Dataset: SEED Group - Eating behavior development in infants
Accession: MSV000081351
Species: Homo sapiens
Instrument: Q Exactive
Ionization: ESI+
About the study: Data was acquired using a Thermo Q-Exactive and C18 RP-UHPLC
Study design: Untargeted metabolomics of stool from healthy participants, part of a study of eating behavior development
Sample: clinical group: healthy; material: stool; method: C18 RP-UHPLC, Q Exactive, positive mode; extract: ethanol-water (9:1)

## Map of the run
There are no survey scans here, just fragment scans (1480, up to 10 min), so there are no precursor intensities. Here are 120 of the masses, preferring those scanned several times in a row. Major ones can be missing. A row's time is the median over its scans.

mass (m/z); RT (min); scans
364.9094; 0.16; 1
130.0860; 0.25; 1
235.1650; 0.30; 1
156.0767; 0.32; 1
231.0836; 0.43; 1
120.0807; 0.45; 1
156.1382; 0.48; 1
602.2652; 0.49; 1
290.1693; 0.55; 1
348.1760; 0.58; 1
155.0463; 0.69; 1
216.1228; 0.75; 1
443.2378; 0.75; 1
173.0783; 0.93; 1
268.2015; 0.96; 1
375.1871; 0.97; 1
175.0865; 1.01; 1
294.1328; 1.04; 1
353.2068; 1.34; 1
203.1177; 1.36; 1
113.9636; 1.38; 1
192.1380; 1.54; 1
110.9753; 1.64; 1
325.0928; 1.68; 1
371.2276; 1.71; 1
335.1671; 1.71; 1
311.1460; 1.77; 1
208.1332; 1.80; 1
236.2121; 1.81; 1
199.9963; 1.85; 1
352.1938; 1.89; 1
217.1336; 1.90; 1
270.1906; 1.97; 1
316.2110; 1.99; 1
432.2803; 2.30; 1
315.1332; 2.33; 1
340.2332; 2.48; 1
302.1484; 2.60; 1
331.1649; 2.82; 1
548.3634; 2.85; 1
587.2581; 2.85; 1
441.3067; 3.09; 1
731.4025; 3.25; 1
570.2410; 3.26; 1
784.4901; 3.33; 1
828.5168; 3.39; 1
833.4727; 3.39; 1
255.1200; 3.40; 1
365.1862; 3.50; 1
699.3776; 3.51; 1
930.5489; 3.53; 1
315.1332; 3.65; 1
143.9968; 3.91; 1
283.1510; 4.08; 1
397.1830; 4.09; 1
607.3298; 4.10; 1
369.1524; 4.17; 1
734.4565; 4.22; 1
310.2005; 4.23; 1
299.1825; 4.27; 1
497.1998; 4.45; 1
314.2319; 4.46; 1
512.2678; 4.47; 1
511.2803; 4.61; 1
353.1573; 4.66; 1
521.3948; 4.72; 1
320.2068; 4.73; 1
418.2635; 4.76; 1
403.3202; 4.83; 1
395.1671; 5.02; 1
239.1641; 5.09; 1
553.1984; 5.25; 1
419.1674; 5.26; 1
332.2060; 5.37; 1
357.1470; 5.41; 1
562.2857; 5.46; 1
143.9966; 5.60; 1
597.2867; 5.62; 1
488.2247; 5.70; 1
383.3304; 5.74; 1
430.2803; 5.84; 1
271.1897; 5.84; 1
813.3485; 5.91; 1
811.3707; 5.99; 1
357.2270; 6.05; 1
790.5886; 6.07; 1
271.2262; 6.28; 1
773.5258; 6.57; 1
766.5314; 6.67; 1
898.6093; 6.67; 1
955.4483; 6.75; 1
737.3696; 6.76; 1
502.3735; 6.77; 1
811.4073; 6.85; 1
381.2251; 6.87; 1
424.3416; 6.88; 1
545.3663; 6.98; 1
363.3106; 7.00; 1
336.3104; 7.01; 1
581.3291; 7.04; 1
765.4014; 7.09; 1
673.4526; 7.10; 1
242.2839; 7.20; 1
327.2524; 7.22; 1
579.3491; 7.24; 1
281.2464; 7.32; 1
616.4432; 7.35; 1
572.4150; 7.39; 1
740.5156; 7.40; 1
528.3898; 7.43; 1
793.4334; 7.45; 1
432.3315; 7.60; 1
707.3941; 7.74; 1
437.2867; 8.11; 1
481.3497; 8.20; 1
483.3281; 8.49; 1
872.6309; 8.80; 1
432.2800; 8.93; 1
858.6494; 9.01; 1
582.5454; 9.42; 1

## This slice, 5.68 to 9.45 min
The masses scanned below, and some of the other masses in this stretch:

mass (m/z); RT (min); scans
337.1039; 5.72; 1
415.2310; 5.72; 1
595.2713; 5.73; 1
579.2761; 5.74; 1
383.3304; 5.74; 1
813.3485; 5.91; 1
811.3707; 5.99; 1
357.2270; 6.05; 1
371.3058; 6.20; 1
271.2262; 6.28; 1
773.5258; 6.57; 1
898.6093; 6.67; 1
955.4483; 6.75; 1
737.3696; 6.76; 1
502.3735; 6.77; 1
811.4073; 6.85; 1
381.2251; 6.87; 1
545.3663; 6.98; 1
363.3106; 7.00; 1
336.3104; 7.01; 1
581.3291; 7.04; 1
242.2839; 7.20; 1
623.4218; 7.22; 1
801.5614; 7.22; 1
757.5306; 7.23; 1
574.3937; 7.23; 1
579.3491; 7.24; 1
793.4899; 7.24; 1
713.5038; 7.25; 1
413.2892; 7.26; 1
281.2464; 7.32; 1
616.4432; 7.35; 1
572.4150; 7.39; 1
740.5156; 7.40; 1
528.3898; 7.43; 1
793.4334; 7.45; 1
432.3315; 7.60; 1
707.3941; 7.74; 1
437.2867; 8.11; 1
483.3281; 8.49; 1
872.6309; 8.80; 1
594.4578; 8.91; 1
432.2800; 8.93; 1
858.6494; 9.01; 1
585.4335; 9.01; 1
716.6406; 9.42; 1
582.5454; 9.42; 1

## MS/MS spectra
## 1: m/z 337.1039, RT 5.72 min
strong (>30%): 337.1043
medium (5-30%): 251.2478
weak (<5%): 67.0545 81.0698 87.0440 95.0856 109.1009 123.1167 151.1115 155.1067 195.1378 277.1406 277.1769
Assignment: Composition C18H18NaO5+; not identified further. Another ion of the same compound would help confirm this.

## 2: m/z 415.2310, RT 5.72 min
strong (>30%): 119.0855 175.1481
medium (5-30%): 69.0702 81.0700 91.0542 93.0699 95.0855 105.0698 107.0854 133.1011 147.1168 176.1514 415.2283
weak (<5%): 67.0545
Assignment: Ion C21H35O8+, likely [M+H]+ of C21H34O8; structure open.
Peak formulas, by exact mass:
415.2283 C21H35O8+ (precursor)
175.1481 C13H19+
147.1168 C11H15+
119.0855 C9H11+
107.0854 C8H11+
105.0698 C8H9+
95.0855 C7H11+
93.0699 C7H9+
91.0542 C7H7+
81.0700 C6H9+
69.0702 C5H9+
67.0545 C5H7+
Ranked candidates for C21H34O8 [M+H]+:
CC(=O)OC(C)C=CC1=C(C)CC(OC2OC(CO)C(O)C(O)C2O)CC1(C)C (in silico) 0.11
other 0.89

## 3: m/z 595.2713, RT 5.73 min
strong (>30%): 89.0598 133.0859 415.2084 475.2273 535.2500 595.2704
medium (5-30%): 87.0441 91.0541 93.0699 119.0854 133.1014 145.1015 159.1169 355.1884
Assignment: Tentative composition C28H44NaO12+. Another ion of the same compound would help confirm this.
Peak formulas, by exact mass:
595.2704 C28H44NaO12+ (precursor)
535.2500 C26H40NaO10+ (loss of C2H4O2)
415.2084 C22H32NaO6+ (loss of C6H12O6)
355.1884 C20H28NaO4+
159.1169 C12H15+
145.1015 C11H13+
119.0854 C9H11+
93.0699 C7H9+
91.0541 C7H7+
89.0598 C4H9O2+
87.0441 C4H7O2+

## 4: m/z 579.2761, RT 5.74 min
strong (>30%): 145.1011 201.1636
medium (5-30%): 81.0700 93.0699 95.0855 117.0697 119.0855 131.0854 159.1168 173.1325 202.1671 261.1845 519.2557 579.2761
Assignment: Tentative composition C28H44NaO11+.
Peak formulas, by exact mass:
579.2761 C28H44NaO11+ (precursor)
519.2557 C26H40NaO9+ (loss of C2H4O2)
261.1845 C17H25O2+
201.1636 C15H21+
173.1325 C13H17+
159.1168 C12H15+
145.1011 C11H13+
131.0854 C10H11+
119.0855 C9H11+
117.0697 C9H9+
95.0855 C7H11+
93.0699 C7H9+
81.0700 C6H9+

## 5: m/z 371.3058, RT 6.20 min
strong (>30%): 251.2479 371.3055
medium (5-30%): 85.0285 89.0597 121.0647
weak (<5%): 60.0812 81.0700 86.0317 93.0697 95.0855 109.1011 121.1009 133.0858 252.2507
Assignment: Small ions: 121.0647 C8H9O+, 95.0855 C7H11+, 93.0697 C7H9+, 89.0597 C4H9O2+, 85.0285 C4H5O2+, 81.0700 C6H9+, 60.0812 C3H10N+. Possible markers: 89.0597 (polyethylene glycol unit), 85.0285 (the acylcarnitine marker).

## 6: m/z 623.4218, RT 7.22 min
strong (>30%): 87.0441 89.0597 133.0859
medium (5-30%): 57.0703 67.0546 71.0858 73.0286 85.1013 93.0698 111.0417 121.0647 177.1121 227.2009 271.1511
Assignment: Small ions: 121.0647 C8H9O+, 93.0698 C7H9+, 89.0597 C4H9O2+, 87.0441 C4H7O2+, 85.1013 C6H13+, 73.0286 C3H5O2+, 71.0858 C5H11+, 67.0546 C5H7+, 57.0703 C4H9+. Possible markers: 89.0597 (polyethylene glycol unit).

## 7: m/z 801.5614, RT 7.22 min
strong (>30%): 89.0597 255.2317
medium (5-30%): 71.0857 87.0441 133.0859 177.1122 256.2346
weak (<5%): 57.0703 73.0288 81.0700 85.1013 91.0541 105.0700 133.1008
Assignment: [M+H]+ of C40H80O15; probably CCCCCCCCCCCCCC(=O)OCCOCCOCCOCCOCCOCCOCCOCCOCCOCCOCCOCCOCCO or a near isomer.
Peak formulas, by exact mass:
255.2317 C16H31O2+
177.1122 C8H17O4+
89.0597 C4H9O2+
87.0441 C4H7O2+
71.0857 C5H11+

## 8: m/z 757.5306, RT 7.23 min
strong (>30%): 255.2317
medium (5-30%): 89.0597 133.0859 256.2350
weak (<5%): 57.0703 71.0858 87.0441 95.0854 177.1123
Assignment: [M+H]+ of C38H76O14; probably CCCCCCCCCCCCCC(=O)OCCOCCOCCOCCOCCOCCOCCOCCOCCOCCOCCOCCO or a near isomer.
Peak formulas, by exact mass:
255.2317 C16H31O2+
89.0597 C4H9O2+
87.0441 C4H7O2+

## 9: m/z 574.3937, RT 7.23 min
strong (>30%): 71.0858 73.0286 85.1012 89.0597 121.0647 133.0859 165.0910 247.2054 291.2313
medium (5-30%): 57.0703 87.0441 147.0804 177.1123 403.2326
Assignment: [M+NH4]+ of C30H52O9; a weak lead is CCCCCCCCCc1ccc(OCCOCCOCCOCCOCCOCCOCCC(=O)O)cc1 or something close to it.
Peak formulas, by exact mass:
403.2326 C20H35O8+ (loss of C10H21NO)
291.2313 C19H31O2+
247.2054 C17H27O+
177.1123 C8H17O4+
165.0910 C10H13O2+
147.0804 C10H11O+
121.0647 C8H9O+
89.0597 C4H9O2+
87.0441 C4H7O2+
85.1012 C6H13+
73.0286 C3H5O2+
71.0858 C5H11+
57.0703 C4H9+
Ranked candidates for C30H52O9 [M+NH4]+:
CCCCCCCCCc1ccc(OCCOCCOCCOCCOCCOCCOCCC(=O)O)cc1 0.21
CCCCCCCCCc1ccc(OCCOCCOCCOCCOCCOCCOCCOC=O)cc1 (in silico) 0.05
other 0.74

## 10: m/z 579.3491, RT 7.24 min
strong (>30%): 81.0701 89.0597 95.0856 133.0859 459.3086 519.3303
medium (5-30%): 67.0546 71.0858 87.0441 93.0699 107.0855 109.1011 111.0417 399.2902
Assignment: Elutes with scan 9, and together they fit one molecule, C30H52O9, as [M+NH4]+ there and [M+Na]+ here. [M+Na]+ of C30H52O9; a weak lead is CCCCCCCCCc1ccc(OCCOCCOCCOCCOCCOCCOCCC(=O)O)cc1 or something close to it. Another ion of the same compound would help confirm this.
Peak formulas, by exact mass:
111.0417 C4H8NaO2+
109.1011 C8H13+
107.0855 C8H11+
95.0856 C7H11+
93.0699 C7H9+
89.0597 C4H9O2+
87.0441 C4H7O2+
81.0701 C6H9+
71.0858 C5H11+
67.0546 C5H7+

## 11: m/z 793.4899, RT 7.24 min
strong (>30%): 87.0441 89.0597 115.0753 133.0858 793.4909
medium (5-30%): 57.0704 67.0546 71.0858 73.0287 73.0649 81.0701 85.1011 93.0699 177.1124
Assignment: Ion C38H74NaO15+, likely [M+Na]+ of C38H74O15; structure open. Another ion of the same compound would help confirm this.
Peak formulas, by exact mass:
793.4909 C38H74NaO15+ (precursor)
177.1124 C8H17O4+
115.0753 C6H11O2+
93.0699 C7H9+
89.0597 C4H9O2+
87.0441 C4H7O2+
85.1011 C6H13+
81.0701 C6H9+
73.0649 C4H9O+
73.0287 C3H5O2+
71.0858 C5H11+
67.0546 C5H7+
57.0704 C4H9+

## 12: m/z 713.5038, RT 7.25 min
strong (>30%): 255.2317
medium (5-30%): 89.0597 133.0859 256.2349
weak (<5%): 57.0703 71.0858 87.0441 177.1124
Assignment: [M+H]+ of C36H72O13; probably CCCCCCCCCCCCCC(=O)OCCOCCOCCOCCOCCOCCOCCOCCOCCOCCOCCO or a near isomer.
Peak formulas, by exact mass:
255.2317 C16H31O2+
89.0597 C4H9O2+

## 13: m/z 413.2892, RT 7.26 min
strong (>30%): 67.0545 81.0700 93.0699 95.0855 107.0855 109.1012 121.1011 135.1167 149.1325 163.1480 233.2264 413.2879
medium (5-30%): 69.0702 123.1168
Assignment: Tentative composition C23H41O6+.
Peak formulas, by exact mass:
413.2879 C23H41O6+ (precursor)
233.2264 C17H29+ (loss of C6H12O6)
163.1480 C12H19+
149.1325 C11H17+
135.1167 C10H15+
123.1168 C9H15+
121.1011 C9H13+
109.1012 C8H13+
107.0855 C8H11+
95.0855 C7H11+
93.0699 C7H9+
81.0700 C6H9+
69.0702 C5H9+
67.0545 C5H7+
Ranked candidates for C23H40O6 [M+H]+:
2,4-diacetyloxyheptadec-16-enyl acetate, C=CCCCCCCCCCCCC(CC(COC(C)=O)OC(C)=O)OC(C)=O 0.22
other 0.78

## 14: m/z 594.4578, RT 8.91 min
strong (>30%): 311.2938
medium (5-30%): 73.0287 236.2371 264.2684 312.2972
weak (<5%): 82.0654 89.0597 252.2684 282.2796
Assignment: Candidate ion formulas, none certain: C31H64NO9+, score 0.73. If right, neutral C31H60O9, [M+NH4]+. Under C31H64NO9+: assigned ions: 311.2938 C20H39O2+, 264.2684 C18H34N+, 236.2371 C16H30N+, 73.0287 C3H5O2+.

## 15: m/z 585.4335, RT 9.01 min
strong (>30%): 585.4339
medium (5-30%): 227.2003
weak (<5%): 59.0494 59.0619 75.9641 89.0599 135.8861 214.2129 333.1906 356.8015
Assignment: Ion C31H62NaO8+, likely [M+Na]+ of C31H62O8; structure open. A better scan would help confirm this.
Peak formulas, by exact mass:
585.4339 C31H62NaO8+ (precursor)
333.1906 C16H29O7+
227.2003 C14H27O2+
59.0494 C3H7O+
Ranked candidates for C31H62O8 [M+Na]+:
CCCCCCCCCCCC(=O)OCCOCCOCCOCCOCCOCCOCCCCCCC 0.44
other 0.56

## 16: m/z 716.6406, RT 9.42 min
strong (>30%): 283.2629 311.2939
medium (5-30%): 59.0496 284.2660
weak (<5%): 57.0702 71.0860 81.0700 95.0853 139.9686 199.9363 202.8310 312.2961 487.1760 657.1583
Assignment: [M+NH4]+ of C42H82O7; a weak lead is CCCCCCCCCCCCCCCCCC(=O)OCCOCCOCCOCCOC(=O)CCCCCCCCCCCCCCC or something close to it. Likely class: Glycerolipids.
Peak formulas, by exact mass:
311.2939 C20H39O2+
283.2629 C18H35O2+
59.0496 C3H7O+
Ranked candidates for C42H82O7 [M+NH4]+:
CCCCCCCCCCCCCCCCCC(=O)OCCOCCOCCOCCOC(=O)CCCCCCCCCCCCCCC 0.46
other 0.54

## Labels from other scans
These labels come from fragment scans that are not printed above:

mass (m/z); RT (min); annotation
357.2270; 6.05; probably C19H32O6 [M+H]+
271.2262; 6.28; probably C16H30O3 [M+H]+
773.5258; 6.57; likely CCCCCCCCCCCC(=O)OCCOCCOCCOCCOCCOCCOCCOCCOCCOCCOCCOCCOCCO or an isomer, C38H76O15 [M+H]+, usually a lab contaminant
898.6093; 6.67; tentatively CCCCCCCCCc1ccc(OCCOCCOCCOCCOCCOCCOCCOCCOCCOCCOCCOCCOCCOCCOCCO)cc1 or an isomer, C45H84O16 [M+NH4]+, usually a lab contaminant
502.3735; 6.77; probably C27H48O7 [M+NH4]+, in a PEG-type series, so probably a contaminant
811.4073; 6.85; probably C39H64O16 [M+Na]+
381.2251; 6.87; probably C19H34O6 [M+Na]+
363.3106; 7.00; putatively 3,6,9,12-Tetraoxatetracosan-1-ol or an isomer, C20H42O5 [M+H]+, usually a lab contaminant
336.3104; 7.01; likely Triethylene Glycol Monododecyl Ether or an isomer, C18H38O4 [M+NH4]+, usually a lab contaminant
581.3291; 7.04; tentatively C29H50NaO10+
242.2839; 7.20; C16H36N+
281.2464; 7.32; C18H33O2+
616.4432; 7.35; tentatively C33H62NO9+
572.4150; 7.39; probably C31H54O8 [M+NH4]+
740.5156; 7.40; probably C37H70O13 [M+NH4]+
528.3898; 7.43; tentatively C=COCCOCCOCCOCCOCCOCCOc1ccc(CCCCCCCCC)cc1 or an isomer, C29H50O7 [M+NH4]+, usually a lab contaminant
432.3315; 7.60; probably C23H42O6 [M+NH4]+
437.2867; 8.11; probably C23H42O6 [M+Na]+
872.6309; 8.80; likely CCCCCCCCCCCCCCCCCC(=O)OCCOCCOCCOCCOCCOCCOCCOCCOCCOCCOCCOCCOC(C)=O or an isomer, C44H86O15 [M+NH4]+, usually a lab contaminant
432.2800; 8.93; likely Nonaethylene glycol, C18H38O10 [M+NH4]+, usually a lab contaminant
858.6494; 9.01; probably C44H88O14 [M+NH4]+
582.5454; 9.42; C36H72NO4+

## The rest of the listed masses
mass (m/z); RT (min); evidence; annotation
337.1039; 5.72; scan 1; probably C18H18NaO5+
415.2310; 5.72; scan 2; probably C21H34O8 [M+H]+
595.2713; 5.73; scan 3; tentatively C28H44NaO12+
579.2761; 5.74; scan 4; tentatively C28H44NaO11+
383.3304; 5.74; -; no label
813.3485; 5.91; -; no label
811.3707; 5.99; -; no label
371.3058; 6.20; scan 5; no label
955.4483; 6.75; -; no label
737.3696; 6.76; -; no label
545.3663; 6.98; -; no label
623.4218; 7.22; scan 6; no label
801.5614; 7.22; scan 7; likely CCCCCCCCCCCCCC(=O)OCCOCCOCCOCCOCCOCCOCCOCCOCCOCCOCCOCCOCCO or an isomer, C40H80O15 [M+H]+, usually a lab contaminant
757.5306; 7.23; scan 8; likely CCCCCCCCCCCCCC(=O)OCCOCCOCCOCCOCCOCCOCCOCCOCCOCCOCCOCCO or an isomer, C38H76O14 [M+H]+, usually a lab contaminant
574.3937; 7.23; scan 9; tentatively CCCCCCCCCc1ccc(OCCOCCOCCOCCOCCOCCOCCC(=O)O)cc1 or an isomer, C30H52O9 [M+NH4]+, usually a lab contaminant
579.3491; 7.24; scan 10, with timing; probably [M+Na]+ of the molecule that gives 574.3937 (C30H52O9), usually a lab contaminant
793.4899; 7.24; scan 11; probably C38H74O15 [M+Na]+, in a PEG-type series, so probably a contaminant
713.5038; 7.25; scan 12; likely CCCCCCCCCCCCCC(=O)OCCOCCOCCOCCOCCOCCOCCOCCOCCOCCOCCO or an isomer, C36H72O13 [M+H]+, usually a lab contaminant
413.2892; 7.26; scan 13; tentatively C23H41O6+
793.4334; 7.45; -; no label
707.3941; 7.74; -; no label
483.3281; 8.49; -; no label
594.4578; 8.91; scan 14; no label
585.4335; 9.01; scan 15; probably C31H62O8 [M+Na]+
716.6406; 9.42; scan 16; tentatively CCCCCCCCCCCCCCCCCC(=O)OCCOCCOCCOCCOC(=O)CCCCCCCCCCCCCCC or an isomer, C42H82O7 [M+NH4]+, usually a lab contaminant

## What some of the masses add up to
- At 7.23 min, 2 masses probably come from one molecule, tentatively CCCCCCCCCc1ccc(OCCOCCOCCOCCOCCOCCOCCC(=O)O)cc1 or an isomer (C30H52O9), usually a lab contaminant: 574.3937 [M+NH4]+ and 579.3491 [M+Na]+.